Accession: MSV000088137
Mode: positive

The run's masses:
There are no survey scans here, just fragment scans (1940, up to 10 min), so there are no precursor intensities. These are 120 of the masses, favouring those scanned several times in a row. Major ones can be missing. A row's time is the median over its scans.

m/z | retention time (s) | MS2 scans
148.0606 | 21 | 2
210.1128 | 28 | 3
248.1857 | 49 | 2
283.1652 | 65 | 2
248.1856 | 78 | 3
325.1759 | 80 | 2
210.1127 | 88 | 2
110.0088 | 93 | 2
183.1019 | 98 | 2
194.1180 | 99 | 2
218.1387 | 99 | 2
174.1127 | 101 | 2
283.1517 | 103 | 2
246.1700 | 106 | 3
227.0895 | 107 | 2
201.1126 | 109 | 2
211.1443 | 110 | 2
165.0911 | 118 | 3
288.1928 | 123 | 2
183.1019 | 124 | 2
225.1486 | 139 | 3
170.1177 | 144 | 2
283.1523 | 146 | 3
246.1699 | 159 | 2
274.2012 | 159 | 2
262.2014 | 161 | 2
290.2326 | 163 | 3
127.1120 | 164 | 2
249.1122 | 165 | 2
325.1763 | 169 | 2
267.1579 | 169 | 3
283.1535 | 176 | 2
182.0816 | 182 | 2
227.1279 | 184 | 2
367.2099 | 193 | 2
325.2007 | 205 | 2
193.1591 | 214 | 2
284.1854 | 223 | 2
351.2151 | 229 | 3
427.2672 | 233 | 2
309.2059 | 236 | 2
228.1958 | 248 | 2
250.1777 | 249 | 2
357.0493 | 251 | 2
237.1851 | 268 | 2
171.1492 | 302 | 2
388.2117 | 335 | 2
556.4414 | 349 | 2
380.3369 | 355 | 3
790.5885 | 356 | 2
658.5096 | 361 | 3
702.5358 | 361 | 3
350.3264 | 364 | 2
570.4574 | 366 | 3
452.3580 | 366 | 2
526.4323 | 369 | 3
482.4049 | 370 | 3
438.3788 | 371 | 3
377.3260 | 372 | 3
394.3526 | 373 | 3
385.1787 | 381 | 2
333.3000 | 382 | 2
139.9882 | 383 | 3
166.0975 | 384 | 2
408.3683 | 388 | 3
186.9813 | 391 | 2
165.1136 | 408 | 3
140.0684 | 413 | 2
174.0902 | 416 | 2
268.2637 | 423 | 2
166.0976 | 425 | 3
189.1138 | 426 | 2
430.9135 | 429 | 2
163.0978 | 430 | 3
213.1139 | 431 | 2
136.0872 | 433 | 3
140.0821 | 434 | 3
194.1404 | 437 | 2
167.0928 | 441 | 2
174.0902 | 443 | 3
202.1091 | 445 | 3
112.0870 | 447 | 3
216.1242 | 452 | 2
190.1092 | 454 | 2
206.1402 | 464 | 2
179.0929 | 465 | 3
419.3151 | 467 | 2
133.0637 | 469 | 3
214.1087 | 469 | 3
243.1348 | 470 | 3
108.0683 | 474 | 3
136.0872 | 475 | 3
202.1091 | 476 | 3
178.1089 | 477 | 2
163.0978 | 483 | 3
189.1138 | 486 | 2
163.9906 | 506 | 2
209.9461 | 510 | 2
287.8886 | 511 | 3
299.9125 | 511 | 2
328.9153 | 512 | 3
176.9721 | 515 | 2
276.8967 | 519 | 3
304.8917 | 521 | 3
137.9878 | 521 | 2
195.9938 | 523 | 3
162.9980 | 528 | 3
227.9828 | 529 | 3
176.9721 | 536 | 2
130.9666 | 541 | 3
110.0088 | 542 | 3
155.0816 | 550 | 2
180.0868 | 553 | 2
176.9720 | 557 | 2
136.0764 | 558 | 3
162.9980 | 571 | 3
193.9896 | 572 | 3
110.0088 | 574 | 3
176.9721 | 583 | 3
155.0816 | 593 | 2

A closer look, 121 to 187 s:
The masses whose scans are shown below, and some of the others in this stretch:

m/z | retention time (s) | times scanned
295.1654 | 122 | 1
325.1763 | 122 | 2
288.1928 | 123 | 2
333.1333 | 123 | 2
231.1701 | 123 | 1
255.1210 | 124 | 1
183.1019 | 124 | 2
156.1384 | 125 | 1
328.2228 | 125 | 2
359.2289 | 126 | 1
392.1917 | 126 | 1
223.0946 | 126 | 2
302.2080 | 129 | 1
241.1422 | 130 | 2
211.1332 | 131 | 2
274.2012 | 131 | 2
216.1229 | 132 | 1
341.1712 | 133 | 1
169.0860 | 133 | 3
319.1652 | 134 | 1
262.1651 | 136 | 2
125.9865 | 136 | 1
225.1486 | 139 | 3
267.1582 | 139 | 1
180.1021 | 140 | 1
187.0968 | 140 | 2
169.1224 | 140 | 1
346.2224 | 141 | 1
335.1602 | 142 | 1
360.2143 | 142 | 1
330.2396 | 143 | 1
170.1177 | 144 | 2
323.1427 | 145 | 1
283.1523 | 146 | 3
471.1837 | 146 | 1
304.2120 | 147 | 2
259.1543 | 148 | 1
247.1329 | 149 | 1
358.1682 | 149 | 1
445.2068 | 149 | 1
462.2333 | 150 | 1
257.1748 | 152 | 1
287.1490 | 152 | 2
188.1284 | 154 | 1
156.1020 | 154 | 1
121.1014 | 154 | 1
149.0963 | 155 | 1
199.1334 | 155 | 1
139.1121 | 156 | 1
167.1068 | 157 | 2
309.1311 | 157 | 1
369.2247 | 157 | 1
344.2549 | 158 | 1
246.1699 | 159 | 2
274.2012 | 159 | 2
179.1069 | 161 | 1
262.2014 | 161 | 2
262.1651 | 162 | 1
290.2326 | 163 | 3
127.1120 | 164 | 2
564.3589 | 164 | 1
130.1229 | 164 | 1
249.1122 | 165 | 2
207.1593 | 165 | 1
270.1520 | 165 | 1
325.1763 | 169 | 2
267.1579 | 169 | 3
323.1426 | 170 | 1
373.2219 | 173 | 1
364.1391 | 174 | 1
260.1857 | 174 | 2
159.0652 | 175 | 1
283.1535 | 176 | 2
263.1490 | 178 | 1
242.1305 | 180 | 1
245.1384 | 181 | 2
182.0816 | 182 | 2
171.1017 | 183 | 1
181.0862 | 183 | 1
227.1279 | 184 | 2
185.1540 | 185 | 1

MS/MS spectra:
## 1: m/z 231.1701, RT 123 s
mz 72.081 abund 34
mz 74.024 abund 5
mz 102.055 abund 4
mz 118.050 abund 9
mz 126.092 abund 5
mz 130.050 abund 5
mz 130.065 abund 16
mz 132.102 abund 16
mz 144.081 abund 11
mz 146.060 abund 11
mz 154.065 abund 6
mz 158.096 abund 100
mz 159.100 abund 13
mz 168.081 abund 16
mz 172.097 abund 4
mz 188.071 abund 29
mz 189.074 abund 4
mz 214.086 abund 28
C11H23N2O3+; most likely C11H22N2O3 as [M+H]+. No structure assigned. Some main peaks are unassigned, so the spectrum may be mixed.

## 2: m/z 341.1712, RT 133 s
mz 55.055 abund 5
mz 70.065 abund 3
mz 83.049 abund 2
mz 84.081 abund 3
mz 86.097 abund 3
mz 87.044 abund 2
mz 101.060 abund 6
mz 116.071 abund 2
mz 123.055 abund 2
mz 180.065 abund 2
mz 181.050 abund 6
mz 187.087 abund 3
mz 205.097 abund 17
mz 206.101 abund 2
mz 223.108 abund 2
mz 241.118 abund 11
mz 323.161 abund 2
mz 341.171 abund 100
C16H25N2O6+; most likely C16H24N2O6 as [M+H]+. No structure assigned.
Fragment ions:
55.055 C4H7+
70.065 C4H8N+
83.049 C5H7O+
84.081 C5H10N+
86.097 C5H12N+
87.044 C4H7O2+
101.060 C5H9O2+
116.071 C5H10NO2+
123.055 C6H7N2O+
180.065 C9H10NO3+
181.050 C9H9O4+
187.087 C11H11N2O+
205.097 C11H13N2O2+
223.108 C11H15N2O3+
241.118 C11H17N2O4+
323.161 C16H23N2O5+ (loss of H2O)
341.171 C16H25N2O6+ precursor

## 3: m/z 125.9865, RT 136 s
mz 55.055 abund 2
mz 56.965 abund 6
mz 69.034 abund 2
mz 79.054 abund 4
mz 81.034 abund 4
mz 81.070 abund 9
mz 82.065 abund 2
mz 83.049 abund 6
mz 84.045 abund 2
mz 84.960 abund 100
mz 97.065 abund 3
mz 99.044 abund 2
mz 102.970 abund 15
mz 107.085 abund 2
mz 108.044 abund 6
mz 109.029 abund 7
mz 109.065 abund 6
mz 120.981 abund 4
Probably not a sample metabolite as such: calcium adduct ion, CaC3H4NO2+.

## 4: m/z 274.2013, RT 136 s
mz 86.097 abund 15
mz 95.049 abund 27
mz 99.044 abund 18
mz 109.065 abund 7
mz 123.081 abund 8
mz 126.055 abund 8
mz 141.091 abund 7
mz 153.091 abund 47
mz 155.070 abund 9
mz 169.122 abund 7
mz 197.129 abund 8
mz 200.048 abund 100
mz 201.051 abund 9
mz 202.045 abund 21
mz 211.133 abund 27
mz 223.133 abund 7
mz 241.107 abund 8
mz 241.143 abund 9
Ion formula probably C14H28NO4+. This scan alone may not settle the call. Some main peaks are unassigned, so the spectrum may be mixed.

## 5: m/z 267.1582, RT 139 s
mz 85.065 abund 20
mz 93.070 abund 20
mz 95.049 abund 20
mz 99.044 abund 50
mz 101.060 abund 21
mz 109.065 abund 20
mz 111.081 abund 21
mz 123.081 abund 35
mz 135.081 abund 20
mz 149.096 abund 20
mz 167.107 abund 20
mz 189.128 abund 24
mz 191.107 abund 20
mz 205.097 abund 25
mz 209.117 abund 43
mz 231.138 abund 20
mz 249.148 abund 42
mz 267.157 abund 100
Neutral losses: H2O to 249.148, 2 H2O to 231.138. Small ions: 149.096 C10H13O+, 135.081 C9H11O+, 123.081 C8H11O+, 111.081 C7H11O+, 109.065 C7H9O+, 101.060 C5H9O2+, 99.044 C5H7O2+, 95.049 C6H7O+, 93.070 C7H9+, 85.065 C5H9O+.

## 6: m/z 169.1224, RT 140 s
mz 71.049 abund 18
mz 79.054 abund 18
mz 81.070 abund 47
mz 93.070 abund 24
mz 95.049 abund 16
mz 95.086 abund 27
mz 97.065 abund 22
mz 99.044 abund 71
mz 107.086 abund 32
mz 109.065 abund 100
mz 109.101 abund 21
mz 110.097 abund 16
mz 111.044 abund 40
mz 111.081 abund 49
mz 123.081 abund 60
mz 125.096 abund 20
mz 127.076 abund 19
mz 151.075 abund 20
C10H17O2+; most likely C10H16O2 as [M+H]+. No structure assigned.
Fragment ions:
71.049 C4H7O+ (loss of C6H10O)
79.054 C6H7+ (loss of C4H10O2)
81.070 C6H9+ (loss of C4H8O2)
93.070 C7H9+ (loss of C3H8O2)
95.049 C6H7O+ (loss of C4H10O)
95.086 C7H11+ (loss of C3H6O2)
97.065 C6H9O+ (loss of C4H8O)
99.044 C5H7O2+ (loss of C5H10)
107.086 C8H11+ (loss of C2H6O2)
109.065 C7H9O+ (loss of C3H8O)
109.101 C8H13+ (loss of C2H4O2)
111.044 C6H7O2+ (loss of C4H10)
111.081 C7H11O+ (loss of C3H6O)
123.081 C8H11O+ (loss of C2H6O)
125.096 C8H13O+ (loss of C2H4O)
127.076 C7H11O2+ (loss of C3H6)

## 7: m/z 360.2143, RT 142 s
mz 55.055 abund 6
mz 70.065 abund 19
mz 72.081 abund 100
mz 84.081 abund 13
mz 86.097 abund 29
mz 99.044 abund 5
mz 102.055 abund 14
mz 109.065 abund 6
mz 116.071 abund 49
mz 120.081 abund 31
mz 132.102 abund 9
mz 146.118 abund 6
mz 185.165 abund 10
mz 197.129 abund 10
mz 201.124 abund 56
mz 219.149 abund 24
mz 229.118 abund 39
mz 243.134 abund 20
C16H30N3O6+; most likely C16H29N3O6 as [M+H]+. No structure assigned.
Fragment ions:
55.055 C4H7+
70.065 C4H8N+
72.081 C4H10N+
84.081 C5H10N+
86.097 C5H12N+
99.044 C5H7O2+
102.055 C4H8NO2+
109.065 C7H9O+
116.071 C5H10NO2+
120.081 C8H10N+
132.102 C6H14NO2+
146.118 C7H16NO2+
185.165 C10H21N2O+
197.129 C10H17N2O2+
201.124 C9H17N2O3+
219.149 C13H19N2O+
229.118 C10H17N2O4+
243.134 C11H19N2O4+

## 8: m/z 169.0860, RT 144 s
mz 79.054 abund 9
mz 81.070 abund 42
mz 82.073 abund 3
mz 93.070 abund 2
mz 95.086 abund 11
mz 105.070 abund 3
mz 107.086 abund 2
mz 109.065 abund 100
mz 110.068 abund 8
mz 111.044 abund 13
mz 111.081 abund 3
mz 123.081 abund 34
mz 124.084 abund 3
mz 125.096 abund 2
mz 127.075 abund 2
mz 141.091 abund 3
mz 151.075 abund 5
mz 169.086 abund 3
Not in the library, but it fragments like 4-hydroxy-3-methylbenzoic acid (Cc1cc(C(=O)O)ccc1O) offset by +16.0313 = +CH4. That gives C9H12O3 ([M+H]+). The scaffold is a hypothesis.
Fragment ions:
79.054 C6H7+ (loss of C3H6O3)
81.070 C6H9+ (loss of C3H4O3)
93.070 C7H9+ (loss of C2H4O3)
95.086 C7H11+ (loss of C2H2O3)
107.086 C8H11+ (loss of CH2O3)
109.065 C7H9O+ (loss of C2H4O2)
111.044 C6H7O2+ (loss of C3H6O)
111.081 C7H11O+ (loss of C2H2O2)
123.081 C8H11O+ (loss of CH2O2)
125.096 C8H13O+ (loss of CO2)
127.075 C7H11O2+ (loss of C2H2O)
141.091 C8H13O2+ (loss of CO)
151.075 C9H11O2+ (loss of H2O)
169.086 C9H13O3+ precursor

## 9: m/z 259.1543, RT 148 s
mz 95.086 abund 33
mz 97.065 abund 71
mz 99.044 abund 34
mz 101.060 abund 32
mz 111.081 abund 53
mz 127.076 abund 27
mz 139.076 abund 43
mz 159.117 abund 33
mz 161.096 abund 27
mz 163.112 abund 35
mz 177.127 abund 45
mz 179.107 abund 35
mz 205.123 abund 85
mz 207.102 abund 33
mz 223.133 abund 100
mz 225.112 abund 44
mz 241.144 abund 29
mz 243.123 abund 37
Composition C13H23O5+; not identified further.
Fragment ions:
95.086 C7H11+
97.065 C6H9O+
99.044 C5H7O2+
101.060 C5H9O2+
111.081 C7H11O+
127.076 C7H11O2+
139.076 C8H11O2+
159.117 C12H15+
161.096 C11H13O+
163.112 C11H15O+
177.127 C12H17O+
179.107 C11H15O2+
205.123 C13H17O2+ (loss of 3 H2O)
207.102 C12H15O3+
223.133 C13H19O3+ (loss of 2 H2O)
225.112 C12H17O4+
241.144 C13H21O4+ (loss of H2O)
243.123 C12H19O5+ (loss of CH4)

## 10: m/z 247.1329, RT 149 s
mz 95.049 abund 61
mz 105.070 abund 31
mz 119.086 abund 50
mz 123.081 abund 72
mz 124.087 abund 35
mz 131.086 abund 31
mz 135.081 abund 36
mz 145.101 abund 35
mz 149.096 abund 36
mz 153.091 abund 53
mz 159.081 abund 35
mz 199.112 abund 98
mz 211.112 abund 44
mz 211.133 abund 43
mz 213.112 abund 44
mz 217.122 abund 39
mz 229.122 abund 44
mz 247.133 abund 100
Composition C15H19O3+; not identified further.
Fragment ions:
95.049 C6H7O+
105.070 C8H9+
119.086 C9H11+
123.081 C8H11O+
131.086 C10H11+
135.081 C9H11O+
145.101 C11H13+
149.096 C10H13O+ (loss of C5H6O2)
153.091 C9H13O2+ (loss of C6H6O)
159.081 C11H11O+ (loss of C4H8O2)
199.112 C14H15O+ (loss of CH4O2)
211.112 C15H15O+ (loss of 2 H2O)
217.122 C14H17O2+ (loss of CH2O)
229.122 C15H17O2+ (loss of H2O)
247.133 C15H19O3+ precursor

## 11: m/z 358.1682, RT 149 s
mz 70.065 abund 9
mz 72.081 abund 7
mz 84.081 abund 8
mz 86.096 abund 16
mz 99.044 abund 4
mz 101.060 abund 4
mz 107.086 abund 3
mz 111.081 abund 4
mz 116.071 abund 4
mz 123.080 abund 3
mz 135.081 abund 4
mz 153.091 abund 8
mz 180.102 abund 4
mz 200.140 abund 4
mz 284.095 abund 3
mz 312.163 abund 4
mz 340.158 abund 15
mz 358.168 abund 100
The ion is best explained as C17H28NO5S+.
Fragment ions:
70.065 C4H8N+
72.081 C4H10N+
84.081 C5H10N+
86.096 C5H12N+
99.044 C5H7O2+
101.060 C5H9O2+
107.086 C8H11+
111.081 C7H11O+
116.071 C5H10NO2+
123.080 C8H11O+
135.081 C9H11O+
153.091 C9H13O2+
180.102 C10H14NO2+
284.095 C13H18NO4S+ (loss of C4H10O)
312.163 C16H26NO3S+ (loss of CH2O2)
340.158 C17H26NO4S+ (loss of H2O)
358.168 C17H28NO5S+ precursor

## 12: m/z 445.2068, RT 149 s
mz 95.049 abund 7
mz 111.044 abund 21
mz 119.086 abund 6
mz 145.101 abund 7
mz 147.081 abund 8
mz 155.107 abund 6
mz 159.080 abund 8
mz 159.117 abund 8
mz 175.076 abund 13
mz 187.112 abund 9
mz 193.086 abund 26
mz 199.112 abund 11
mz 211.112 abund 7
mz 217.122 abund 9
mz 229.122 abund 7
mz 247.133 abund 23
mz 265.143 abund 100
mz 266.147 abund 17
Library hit: OC1(C=CC(C)=CC(=O)O)C2(C)COC1(C)CC(OC1OC(CO)C(O)C(O)C1O)C2; C21H32O10; [M+H]+. Regioisomers cannot be ruled out by MS2.
Fragment ions:
95.049 C6H7O+
111.044 C6H7O2+
119.086 C9H11+
145.101 C11H13+
147.081 C10H11O+
159.080 C11H11O+
159.117 C12H15+
175.076 C11H11O2+
187.112 C13H15O+
193.086 C11H13O3+
199.112 C14H15O+
211.112 C15H15O+
217.122 C14H17O2+
229.122 C15H17O2+
247.133 C15H19O3+
265.143 C15H21O4+

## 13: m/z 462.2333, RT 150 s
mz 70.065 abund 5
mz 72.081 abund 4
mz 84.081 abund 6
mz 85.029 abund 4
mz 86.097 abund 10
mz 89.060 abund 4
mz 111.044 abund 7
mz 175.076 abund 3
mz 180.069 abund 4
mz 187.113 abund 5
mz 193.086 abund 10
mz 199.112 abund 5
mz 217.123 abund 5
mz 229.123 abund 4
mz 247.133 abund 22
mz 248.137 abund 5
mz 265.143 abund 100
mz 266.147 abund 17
Elutes with scan 12, and the two masses fit one molecule, C21H32O10, as [M+H]+ there and [M+NH4]+ here. Going by this scan only: [M+NH4]+ of C21H32O10; a weak lead is dihydrophaseic acid 4-O-glucoside, CC(C=CC1(O)C2(C)COC1(C)CC(OC1OC(CO)C(O)C(O)C1O)C2)=CC(=O)O or something close to it. Likely class: Prenol lipids.
Fragment ions:
89.060 C4H9O2+
111.044 C6H7O2+
187.113 C13H15O+
193.086 C11H13O3+
199.112 C14H15O+
217.123 C14H17O2+
247.133 C15H19O3+
265.143 C15H21O4+
Ranked candidates for C21H32O10 [M+NH4]+:
dihydrophaseic acid 4-O-glucoside, CC(C=CC1(O)C2(C)COC1(C)CC(OC1OC(CO)C(O)C(O)C1O)C2)=CC(=O)O 0.21
CC1C2(OC3OC(CO)C(O)C(O)C3O)CC34CC(=O)OC3(CC(O)C4C)C1(C)CO2 0.11
not listed 0.68

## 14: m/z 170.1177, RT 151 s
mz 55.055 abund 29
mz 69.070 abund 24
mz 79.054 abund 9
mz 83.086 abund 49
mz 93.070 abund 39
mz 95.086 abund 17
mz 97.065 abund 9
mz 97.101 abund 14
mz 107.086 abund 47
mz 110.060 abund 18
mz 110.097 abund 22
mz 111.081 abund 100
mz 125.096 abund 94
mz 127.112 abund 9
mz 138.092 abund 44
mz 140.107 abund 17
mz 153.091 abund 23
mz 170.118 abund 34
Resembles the [M+H]+ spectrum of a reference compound (COc1ccc(OC)c(CCN)c1, m/z 182.1176); the precursor differs by -C. Likely C9H15NO2, observed as [M+H]+. Treat the relationship as a lead only.
Fragment ions:
55.055 C4H7+
69.070 C5H9+
79.054 C6H7+ (loss of C3H9NO2)
83.086 C6H11+ (loss of C3H5NO2)
93.070 C7H9+ (loss of C2H7NO2)
95.086 C7H11+ (loss of C2H5NO2)
97.065 C6H9O+ (loss of C3H7NO)
97.101 C7H13+ (loss of C2H3NO2)
107.086 C8H11+ (loss of CH5NO2)
110.097 C7H12N+ (loss of C2H4O2)
111.081 C7H11O+ (loss of C2H5NO)
125.096 C8H13O+ (loss of CH3NO)
138.092 C8H12NO+ (loss of CH4O)
153.091 C9H13O2+ (loss of NH3)
170.118 C9H16NO2+ precursor

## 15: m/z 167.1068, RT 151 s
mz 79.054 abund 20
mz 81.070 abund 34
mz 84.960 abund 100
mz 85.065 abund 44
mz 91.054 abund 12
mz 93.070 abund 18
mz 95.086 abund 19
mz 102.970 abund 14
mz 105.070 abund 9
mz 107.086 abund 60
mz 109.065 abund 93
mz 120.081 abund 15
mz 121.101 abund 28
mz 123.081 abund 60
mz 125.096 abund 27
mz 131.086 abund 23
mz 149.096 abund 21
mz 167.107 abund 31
Neutral losses: 2 H2O to 131.086, C2H2O to 125.096, CH2O2 to 121.101, C2H4O2 to 107.086. Small ions: 149.096 C10H13O+, 125.096 C8H13O+, 123.081 C8H11O+, 121.101 C9H13+, 120.081 C8H10N+, 109.065 C7H9O+, 107.086 C8H11+, 105.070 C8H9+, 95.086 C7H11+, 93.070 C7H9+, 91.054 C7H7+, 85.065 C5H9O+, 81.070 C6H9+, 79.054 C6H7+.

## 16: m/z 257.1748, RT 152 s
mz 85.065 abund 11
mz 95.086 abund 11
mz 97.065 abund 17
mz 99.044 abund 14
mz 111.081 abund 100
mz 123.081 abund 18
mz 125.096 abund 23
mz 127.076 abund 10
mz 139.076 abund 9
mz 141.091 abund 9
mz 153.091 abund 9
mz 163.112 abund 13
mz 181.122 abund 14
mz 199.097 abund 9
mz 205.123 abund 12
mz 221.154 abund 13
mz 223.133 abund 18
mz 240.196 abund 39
Composition C14H25O4+; not identified further.
Fragment ions:
85.065 C5H9O+
95.086 C7H11+
97.065 C6H9O+
99.044 C5H7O2+
111.081 C7H11O+
123.081 C8H11O+
125.096 C8H13O+
127.076 C7H11O2+
139.076 C8H11O2+
141.091 C8H13O2+
153.091 C9H13O2+
163.112 C11H15O+
181.122 C11H17O2+ (loss of C3H8O2)
199.097 C10H15O4+ (loss of C4H10)
205.123 C13H17O2+
221.154 C14H21O2+ (loss of 2 H2O)
223.133 C13H19O3+

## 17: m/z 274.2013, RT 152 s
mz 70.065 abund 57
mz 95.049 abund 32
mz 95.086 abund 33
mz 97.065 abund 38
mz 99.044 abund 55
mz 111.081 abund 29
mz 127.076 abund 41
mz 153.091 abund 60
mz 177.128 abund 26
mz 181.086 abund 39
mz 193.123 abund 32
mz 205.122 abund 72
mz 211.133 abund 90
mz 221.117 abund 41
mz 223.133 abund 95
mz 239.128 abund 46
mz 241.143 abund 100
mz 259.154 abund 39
Ion formula probably C14H28NO4+. This scan alone may not settle the call.
Fragment ions:
70.065 C4H8N+
95.049 C6H7O+
95.086 C7H11+
97.065 C6H9O+
99.044 C5H7O2+
111.081 C7H11O+
127.076 C7H11O2+
177.128 C12H17O+
193.123 C12H17O2+
211.133 C12H19O3+

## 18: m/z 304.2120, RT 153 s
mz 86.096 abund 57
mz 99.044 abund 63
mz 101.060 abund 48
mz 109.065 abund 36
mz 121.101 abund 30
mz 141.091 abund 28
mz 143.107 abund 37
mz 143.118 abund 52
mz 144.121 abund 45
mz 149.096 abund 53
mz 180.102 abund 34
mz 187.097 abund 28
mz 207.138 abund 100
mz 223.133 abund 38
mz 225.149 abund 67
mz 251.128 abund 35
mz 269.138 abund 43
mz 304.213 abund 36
Ion formula probably C15H30NO5+.
Fragment ions:
99.044 C5H7O2+
101.060 C5H9O2+
109.065 C7H9O+
121.101 C9H13+
141.091 C8H13O2+
143.107 C8H15O2+
149.096 C10H13O+
187.097 C9H15O4+
207.138 C13H19O2+
223.133 C13H19O3+
225.149 C13H21O3+
304.213 C15H30NO5+ precursor

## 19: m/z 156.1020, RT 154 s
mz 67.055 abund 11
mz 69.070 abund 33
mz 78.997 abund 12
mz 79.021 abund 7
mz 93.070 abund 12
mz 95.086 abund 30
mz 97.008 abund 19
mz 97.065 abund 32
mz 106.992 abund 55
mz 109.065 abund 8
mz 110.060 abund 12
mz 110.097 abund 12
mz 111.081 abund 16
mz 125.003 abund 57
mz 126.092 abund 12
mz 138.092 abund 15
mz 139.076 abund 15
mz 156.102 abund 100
C8H14NO2+; most likely C8H13NO2 as [M+H]+. No structure assigned.
Fragment ions:
67.055 C5H7+ (loss of C3H7NO2)
69.070 C5H9+ (loss of C3H5NO2)
93.070 C7H9+ (loss of CH5NO2)
95.086 C7H11+ (loss of CH3NO2)
97.065 C6H9O+ (loss of C2H5NO)
109.065 C7H9O+ (loss of CH5NO)
110.060 C6H8NO+ (loss of C2H6O)
110.097 C7H12N+ (loss of CH2O2)
111.081 C7H11O+ (loss of CH3NO)
126.092 C7H12NO+ (loss of CH2O)
138.092 C8H12NO+ (loss of H2O)
139.076 C8H11O2+ (loss of NH3)
156.102 C8H14NO2+ precursor

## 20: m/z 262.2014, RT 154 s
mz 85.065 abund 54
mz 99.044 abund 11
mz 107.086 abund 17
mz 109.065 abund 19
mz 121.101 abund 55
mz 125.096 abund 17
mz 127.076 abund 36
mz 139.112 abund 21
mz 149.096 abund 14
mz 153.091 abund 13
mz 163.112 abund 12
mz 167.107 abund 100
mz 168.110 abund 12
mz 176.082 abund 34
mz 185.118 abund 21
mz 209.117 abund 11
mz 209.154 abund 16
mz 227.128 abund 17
C13H28NO4+; most likely C13H24O4 as [M+NH4]+. No structure assigned.
Fragment ions:
85.065 C5H9O+
99.044 C5H7O2+
107.086 C8H11+
109.065 C7H9O+
121.101 C9H13+
125.096 C8H13O+
127.076 C7H11O2+
139.112 C9H15O+
149.096 C10H13O+
163.112 C11H15O+
167.107 C10H15O2+
185.118 C10H17O3+
209.154 C13H21O2+ (loss of 2 H2O + NH3)

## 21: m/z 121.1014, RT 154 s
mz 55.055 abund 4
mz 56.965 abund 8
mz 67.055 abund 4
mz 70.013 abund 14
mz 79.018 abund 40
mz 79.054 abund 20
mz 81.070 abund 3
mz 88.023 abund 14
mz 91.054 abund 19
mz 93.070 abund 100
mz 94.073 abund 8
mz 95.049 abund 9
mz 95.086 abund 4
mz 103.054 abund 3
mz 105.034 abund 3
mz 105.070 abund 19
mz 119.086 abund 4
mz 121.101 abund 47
Composition C9H13+; not identified further.
Fragment ions:
67.055 C5H7+ (loss of C4H6)
79.054 C6H7+ (loss of C3H6)
91.054 C7H7+ (loss of C2H6)
93.070 C7H9+ (loss of C2H4)
95.086 C7H11+ (loss of C2H2)
105.070 C8H9+ (loss of CH4)
121.101 C9H13+ precursor

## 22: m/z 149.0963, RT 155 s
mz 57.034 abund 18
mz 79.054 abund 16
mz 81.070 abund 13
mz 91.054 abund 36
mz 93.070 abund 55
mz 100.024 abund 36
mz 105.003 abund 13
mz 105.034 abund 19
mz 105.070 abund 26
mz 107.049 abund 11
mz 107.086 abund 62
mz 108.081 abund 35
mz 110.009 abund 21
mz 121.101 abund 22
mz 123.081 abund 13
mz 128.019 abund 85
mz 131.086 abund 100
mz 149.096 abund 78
Composition C10H13O+; not identified further.
Fragment ions:
57.034 C3H5O+ (loss of C7H8)
79.054 C6H7+ (loss of C4H6O)
81.070 C6H9+ (loss of C4H4O)
91.054 C7H7+ (loss of C3H6O)
93.070 C7H9+ (loss of C3H4O)
105.034 C7H5O+ (loss of C3H8)
105.070 C8H9+ (loss of C2H4O)
107.049 C7H7O+ (loss of C3H6)
107.086 C8H11+ (loss of C2H2O)
121.101 C9H13+ (loss of CO)
123.081 C8H11O+ (loss of C2H2)
131.086 C10H11+ (loss of H2O)
149.096 C10H13O+ precursor

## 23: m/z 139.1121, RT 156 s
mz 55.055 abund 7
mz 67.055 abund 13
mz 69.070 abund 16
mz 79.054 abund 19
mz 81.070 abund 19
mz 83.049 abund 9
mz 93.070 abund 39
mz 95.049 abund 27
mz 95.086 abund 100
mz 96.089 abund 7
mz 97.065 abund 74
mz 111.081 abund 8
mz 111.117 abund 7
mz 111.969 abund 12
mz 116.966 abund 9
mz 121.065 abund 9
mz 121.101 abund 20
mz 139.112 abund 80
Composition C9H15O+; not identified further.
Fragment ions:
55.055 C4H7+ (loss of C5H8O)
67.055 C5H7+ (loss of C4H8O)
69.070 C5H9+ (loss of C4H6O)
79.054 C6H7+ (loss of C3H8O)
81.070 C6H9+ (loss of C3H6O)
83.049 C5H7O+ (loss of C4H8)
93.070 C7H9+ (loss of C2H6O)
95.049 C6H7O+ (loss of C3H8)
95.086 C7H11+ (loss of C2H4O)
97.065 C6H9O+ (loss of C3H6)
111.081 C7H11O+ (loss of C2H4)
111.117 C8H15+ (loss of CO)
121.101 C9H13+ (loss of H2O)
139.112 C9H15O+ precursor

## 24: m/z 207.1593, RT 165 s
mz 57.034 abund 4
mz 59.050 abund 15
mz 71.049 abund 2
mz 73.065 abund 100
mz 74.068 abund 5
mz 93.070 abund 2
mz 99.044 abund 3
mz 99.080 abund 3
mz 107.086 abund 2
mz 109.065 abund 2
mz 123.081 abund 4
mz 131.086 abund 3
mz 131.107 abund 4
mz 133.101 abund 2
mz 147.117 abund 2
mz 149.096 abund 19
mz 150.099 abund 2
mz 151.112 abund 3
C10H23O4+; most likely C10H22O4 as [M+H]+. No structure assigned.
Fragment ions:
59.050 C3H7O+
73.065 C4H9O+
131.107 C7H15O2+ (loss of C3H8O2)
Ranked candidates for C10H22O4 [M+H]+:
COCC(C)OCC(C)OCC(C)O 0.44
2-[2-(2-methoxypropoxy)propoxy]propan-1-ol, COC(C)COC(C)COC(C)CO 0.04
not listed 0.52

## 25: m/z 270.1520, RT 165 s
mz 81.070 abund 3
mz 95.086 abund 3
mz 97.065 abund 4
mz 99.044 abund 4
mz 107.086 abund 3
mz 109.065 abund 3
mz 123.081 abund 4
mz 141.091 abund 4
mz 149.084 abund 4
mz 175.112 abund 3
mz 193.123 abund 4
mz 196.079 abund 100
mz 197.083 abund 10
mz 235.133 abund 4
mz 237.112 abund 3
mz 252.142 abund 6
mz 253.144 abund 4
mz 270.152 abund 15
C14H24NO2S+; most likely C14H23NO2S as [M+H]+. No structure assigned.
Fragment ions:
97.065 C6H9O+
99.044 C5H7O2+
193.123 C12H17O2+ (loss of C2H7NS)
196.079 C10H14NOS+ (loss of C4H10O)
252.142 C14H22NOS+ (loss of H2O)
270.152 C14H24NO2S+ precursor

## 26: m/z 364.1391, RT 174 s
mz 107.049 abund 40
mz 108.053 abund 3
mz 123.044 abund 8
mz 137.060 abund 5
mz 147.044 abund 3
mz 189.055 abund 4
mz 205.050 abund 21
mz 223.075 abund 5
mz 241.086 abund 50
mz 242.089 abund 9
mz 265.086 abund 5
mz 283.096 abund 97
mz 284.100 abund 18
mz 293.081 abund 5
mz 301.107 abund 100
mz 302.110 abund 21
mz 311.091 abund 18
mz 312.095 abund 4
C18H22NO7+; most likely C18H18O7 as [M+NH4]+. No structure assigned.
Fragment ions:
107.049 C7H7O+
123.044 C7H7O2+
137.060 C8H9O2+
205.050 C11H9O4+
223.075 C15H11O2+
241.086 C15H13O3+
265.086 C17H13O3+
283.096 C17H15O4+
293.081 C18H13O4+
301.107 C17H17O5+ (loss of CH5NO2)
311.091 C18H15O5+ (loss of 2 H2O + NH3)

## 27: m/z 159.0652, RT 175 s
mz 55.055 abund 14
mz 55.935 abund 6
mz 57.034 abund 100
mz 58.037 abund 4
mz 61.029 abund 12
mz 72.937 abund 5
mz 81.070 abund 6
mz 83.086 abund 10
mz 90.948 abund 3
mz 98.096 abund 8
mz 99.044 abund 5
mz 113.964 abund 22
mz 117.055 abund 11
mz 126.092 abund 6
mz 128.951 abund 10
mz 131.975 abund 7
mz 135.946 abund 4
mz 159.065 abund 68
Composition C7H11O4+; not identified further.
Fragment ions:
55.055 C4H7+
57.034 C3H5O+
61.029 C2H5O2+ (loss of C5H6O2)
81.070 C6H9+ (loss of CH2O4)
99.044 C5H7O2+ (loss of C2H4O2)
117.055 C5H9O3+ (loss of C2H2O)
159.065 C7H11O4+ precursor
Ranked candidates:
[(E)-3-acetyloxyprop-2-enyl] acetate, CC(=O)OC=CCOC(C)=O as [M+H]+ 0.08
2-acetyloxyprop-1-enyl acetate, CC(=O)OC=C(C)OC(C)=O as [M+H]+ 0.07
Glyceryl diacetate, CC(=O)OCC(CO)OC(C)=O as [M+H-H2O]+ 0.05
not listed 0.80

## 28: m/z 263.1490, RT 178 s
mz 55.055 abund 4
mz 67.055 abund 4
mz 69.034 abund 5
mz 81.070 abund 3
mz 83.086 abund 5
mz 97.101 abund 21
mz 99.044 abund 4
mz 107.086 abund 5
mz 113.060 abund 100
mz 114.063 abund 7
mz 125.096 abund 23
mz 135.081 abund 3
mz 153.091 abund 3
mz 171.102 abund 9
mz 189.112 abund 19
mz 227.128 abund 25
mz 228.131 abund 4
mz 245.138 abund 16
C12H23O6+; most likely C12H22O6 as [M+H]+. No structure assigned.
Fragment ions:
55.055 C4H7+
69.034 C4H5O+
83.086 C6H11+
97.101 C7H13+
99.044 C5H7O2+
107.086 C8H11+
113.060 C6H9O2+
125.096 C8H13O+
171.102 C9H15O3+ (loss of C3H8O3)
189.112 C9H17O4+ (loss of C3H6O2)
227.128 C12H19O4+ (loss of 2 H2O)
245.138 C12H21O5+ (loss of H2O)

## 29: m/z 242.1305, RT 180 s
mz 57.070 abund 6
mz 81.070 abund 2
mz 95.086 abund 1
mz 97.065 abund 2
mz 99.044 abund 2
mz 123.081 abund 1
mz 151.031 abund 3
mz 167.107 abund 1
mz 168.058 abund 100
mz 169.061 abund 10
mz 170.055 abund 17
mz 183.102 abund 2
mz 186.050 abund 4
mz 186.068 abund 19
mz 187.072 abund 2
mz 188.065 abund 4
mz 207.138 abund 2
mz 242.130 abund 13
[M+H]+ of C13H20ClNO: threo-Dihydrobupropion, CC(NC(C)(C)C)C(O)c1cccc(Cl)c1. Likely class: Benzene and substituted derivatives.
Fragment ions:
57.070 C4H9+
168.058 C9H11ClN+ (loss of C4H10O)
186.068 C9H13ClNO+ (loss of C4H8)
242.130 C13H21ClNO+ precursor
Ranked candidates for C13H20ClNO [M+H]+:
threo-Dihydrobupropion, CC(NC(C)(C)C)C(O)c1cccc(Cl)c1 0.95
not listed 0.05

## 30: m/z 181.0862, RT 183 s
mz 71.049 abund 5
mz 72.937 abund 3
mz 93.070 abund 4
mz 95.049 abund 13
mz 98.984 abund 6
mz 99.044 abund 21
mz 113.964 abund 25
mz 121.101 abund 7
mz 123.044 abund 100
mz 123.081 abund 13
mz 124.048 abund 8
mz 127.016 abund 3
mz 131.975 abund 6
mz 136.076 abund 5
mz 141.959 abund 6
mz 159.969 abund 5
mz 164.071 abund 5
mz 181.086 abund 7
Composition C10H13O3+; not identified further.
Fragment ions:
71.049 C4H7O+
95.049 C6H7O+ (loss of C4H6O2)
99.044 C5H7O2+ (loss of C5H6O)
123.044 C7H7O2+ (loss of C3H6O)
123.081 C8H11O+ (loss of C2H2O2)
181.086 C10H13O3+ precursor

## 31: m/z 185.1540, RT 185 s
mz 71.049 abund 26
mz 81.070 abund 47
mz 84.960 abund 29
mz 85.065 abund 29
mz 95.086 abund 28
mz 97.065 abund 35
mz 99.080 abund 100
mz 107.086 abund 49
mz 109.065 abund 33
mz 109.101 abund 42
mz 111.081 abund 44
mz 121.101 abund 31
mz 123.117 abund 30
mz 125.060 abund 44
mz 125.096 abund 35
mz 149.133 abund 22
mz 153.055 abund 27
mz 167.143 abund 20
C11H21O2+; most likely C11H20O2 as [M+H]+. No structure assigned.
Fragment ions:
71.049 C4H7O+
81.070 C6H9+
85.065 C5H9O+
95.086 C7H11+ (loss of C4H10O2)
97.065 C6H9O+ (loss of C5H12O)
99.080 C6H11O+ (loss of C5H10O)
107.086 C8H11+
109.101 C8H13+ (loss of C3H8O2)
111.081 C7H11O+ (loss of C4H10O)
121.101 C9H13+
123.117 C9H15+ (loss of C2H6O2)
125.096 C8H13O+ (loss of C3H8O)
149.133 C11H17+ (loss of 2 H2O)
167.143 C11H19O+ (loss of H2O)

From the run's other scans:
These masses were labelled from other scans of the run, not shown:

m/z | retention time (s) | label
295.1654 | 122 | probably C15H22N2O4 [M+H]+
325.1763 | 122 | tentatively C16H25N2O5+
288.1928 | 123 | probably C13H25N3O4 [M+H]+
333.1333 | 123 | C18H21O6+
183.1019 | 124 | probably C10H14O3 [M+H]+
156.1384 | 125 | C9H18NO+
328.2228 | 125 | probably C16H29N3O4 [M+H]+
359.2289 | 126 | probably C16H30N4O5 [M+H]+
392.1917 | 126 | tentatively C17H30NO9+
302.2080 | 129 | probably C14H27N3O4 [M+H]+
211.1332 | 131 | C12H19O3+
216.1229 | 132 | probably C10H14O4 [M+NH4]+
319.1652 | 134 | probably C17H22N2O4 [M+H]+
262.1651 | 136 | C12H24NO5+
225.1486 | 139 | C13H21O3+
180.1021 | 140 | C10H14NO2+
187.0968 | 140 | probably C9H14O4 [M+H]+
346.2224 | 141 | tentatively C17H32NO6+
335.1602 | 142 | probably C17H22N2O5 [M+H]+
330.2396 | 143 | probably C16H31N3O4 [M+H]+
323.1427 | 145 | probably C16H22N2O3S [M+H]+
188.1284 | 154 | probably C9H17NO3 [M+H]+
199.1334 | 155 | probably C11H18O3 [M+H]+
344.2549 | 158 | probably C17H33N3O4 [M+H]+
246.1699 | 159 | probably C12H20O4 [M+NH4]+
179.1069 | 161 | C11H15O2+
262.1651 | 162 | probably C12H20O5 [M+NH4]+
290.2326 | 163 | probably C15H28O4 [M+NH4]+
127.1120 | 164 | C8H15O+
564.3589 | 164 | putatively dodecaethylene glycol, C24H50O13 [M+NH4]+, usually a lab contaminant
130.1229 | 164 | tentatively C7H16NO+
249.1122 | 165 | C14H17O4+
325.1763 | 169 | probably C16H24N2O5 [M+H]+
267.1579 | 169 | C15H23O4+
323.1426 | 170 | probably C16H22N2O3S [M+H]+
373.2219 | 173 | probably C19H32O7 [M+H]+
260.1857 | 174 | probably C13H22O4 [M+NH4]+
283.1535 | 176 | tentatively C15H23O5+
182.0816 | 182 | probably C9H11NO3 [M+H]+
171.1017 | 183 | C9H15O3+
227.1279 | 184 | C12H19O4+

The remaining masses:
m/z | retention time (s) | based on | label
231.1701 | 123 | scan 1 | probably C11H22N2O3 [M+H]+ (the spectrum may be mixed)
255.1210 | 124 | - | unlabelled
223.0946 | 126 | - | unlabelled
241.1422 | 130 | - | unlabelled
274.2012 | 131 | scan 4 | tentatively C14H28NO4+ (the spectrum may be mixed)
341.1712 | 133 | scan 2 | probably C16H24N2O6 [M+H]+
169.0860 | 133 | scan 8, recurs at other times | probably C9H12O3 [M+H]+ (perhaps background, or a peak's tail)
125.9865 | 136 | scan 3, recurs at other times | probably a calcium adduct ion (perhaps background, or a peak's tail)
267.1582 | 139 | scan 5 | unlabelled
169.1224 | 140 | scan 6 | probably C10H16O2 [M+H]+
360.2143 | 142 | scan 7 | probably C16H29N3O6 [M+H]+
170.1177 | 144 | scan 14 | probably C9H15NO2 [M+H]+
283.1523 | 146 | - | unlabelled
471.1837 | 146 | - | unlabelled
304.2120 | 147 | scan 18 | tentatively C15H30NO5+
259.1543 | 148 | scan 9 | C13H23O5+
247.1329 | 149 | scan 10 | C15H19O3+
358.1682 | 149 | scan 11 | C17H28NO5S+
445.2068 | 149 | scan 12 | putatively CC(C=CC1(O)C2(C)COC1(C)CC(OC1OC(CO)C(O)C(O)C1O)C2)=CC(=O)O or an isomer, C21H32O10 [M+H]+
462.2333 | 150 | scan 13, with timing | tentatively dihydrophaseic acid 4-O-glucoside or an isomer, C21H32O10 [M+NH4]+, though it may just be [M+NH4]+ of the molecule that gives 445.2068 (C21H32O10)
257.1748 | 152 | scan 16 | C14H25O4+
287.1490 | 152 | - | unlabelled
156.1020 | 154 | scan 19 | probably C8H13NO2 [M+H]+
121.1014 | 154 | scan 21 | C9H13+
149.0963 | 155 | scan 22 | C10H13O+
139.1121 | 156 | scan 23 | C9H15O+
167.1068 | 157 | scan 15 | unlabelled
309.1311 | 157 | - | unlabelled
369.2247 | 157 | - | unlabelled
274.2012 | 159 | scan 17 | tentatively C14H28NO4+
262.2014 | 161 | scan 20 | probably C13H24O4 [M+NH4]+
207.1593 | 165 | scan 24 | probably C10H22O4 [M+H]+
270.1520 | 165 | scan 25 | probably C14H23NO2S [M+H]+
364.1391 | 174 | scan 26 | probably C18H18O7 [M+NH4]+
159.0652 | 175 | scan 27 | C7H11O4+
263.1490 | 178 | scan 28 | probably C12H22O6 [M+H]+
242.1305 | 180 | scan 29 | threo-Dihydrobupropion, C13H20ClNO [M+H]+
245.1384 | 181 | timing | probably [M+H-H2O]+ of the molecule that gives 263.1490 (C12H22O6)
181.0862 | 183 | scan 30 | C10H13O3+
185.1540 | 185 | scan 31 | probably C11H20O2 [M+H]+

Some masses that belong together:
- At 178 s, 2 masses probably come from one molecule, C12H22O6: 263.1490 [M+H]+ and 245.1384 [M+H-H2O]+.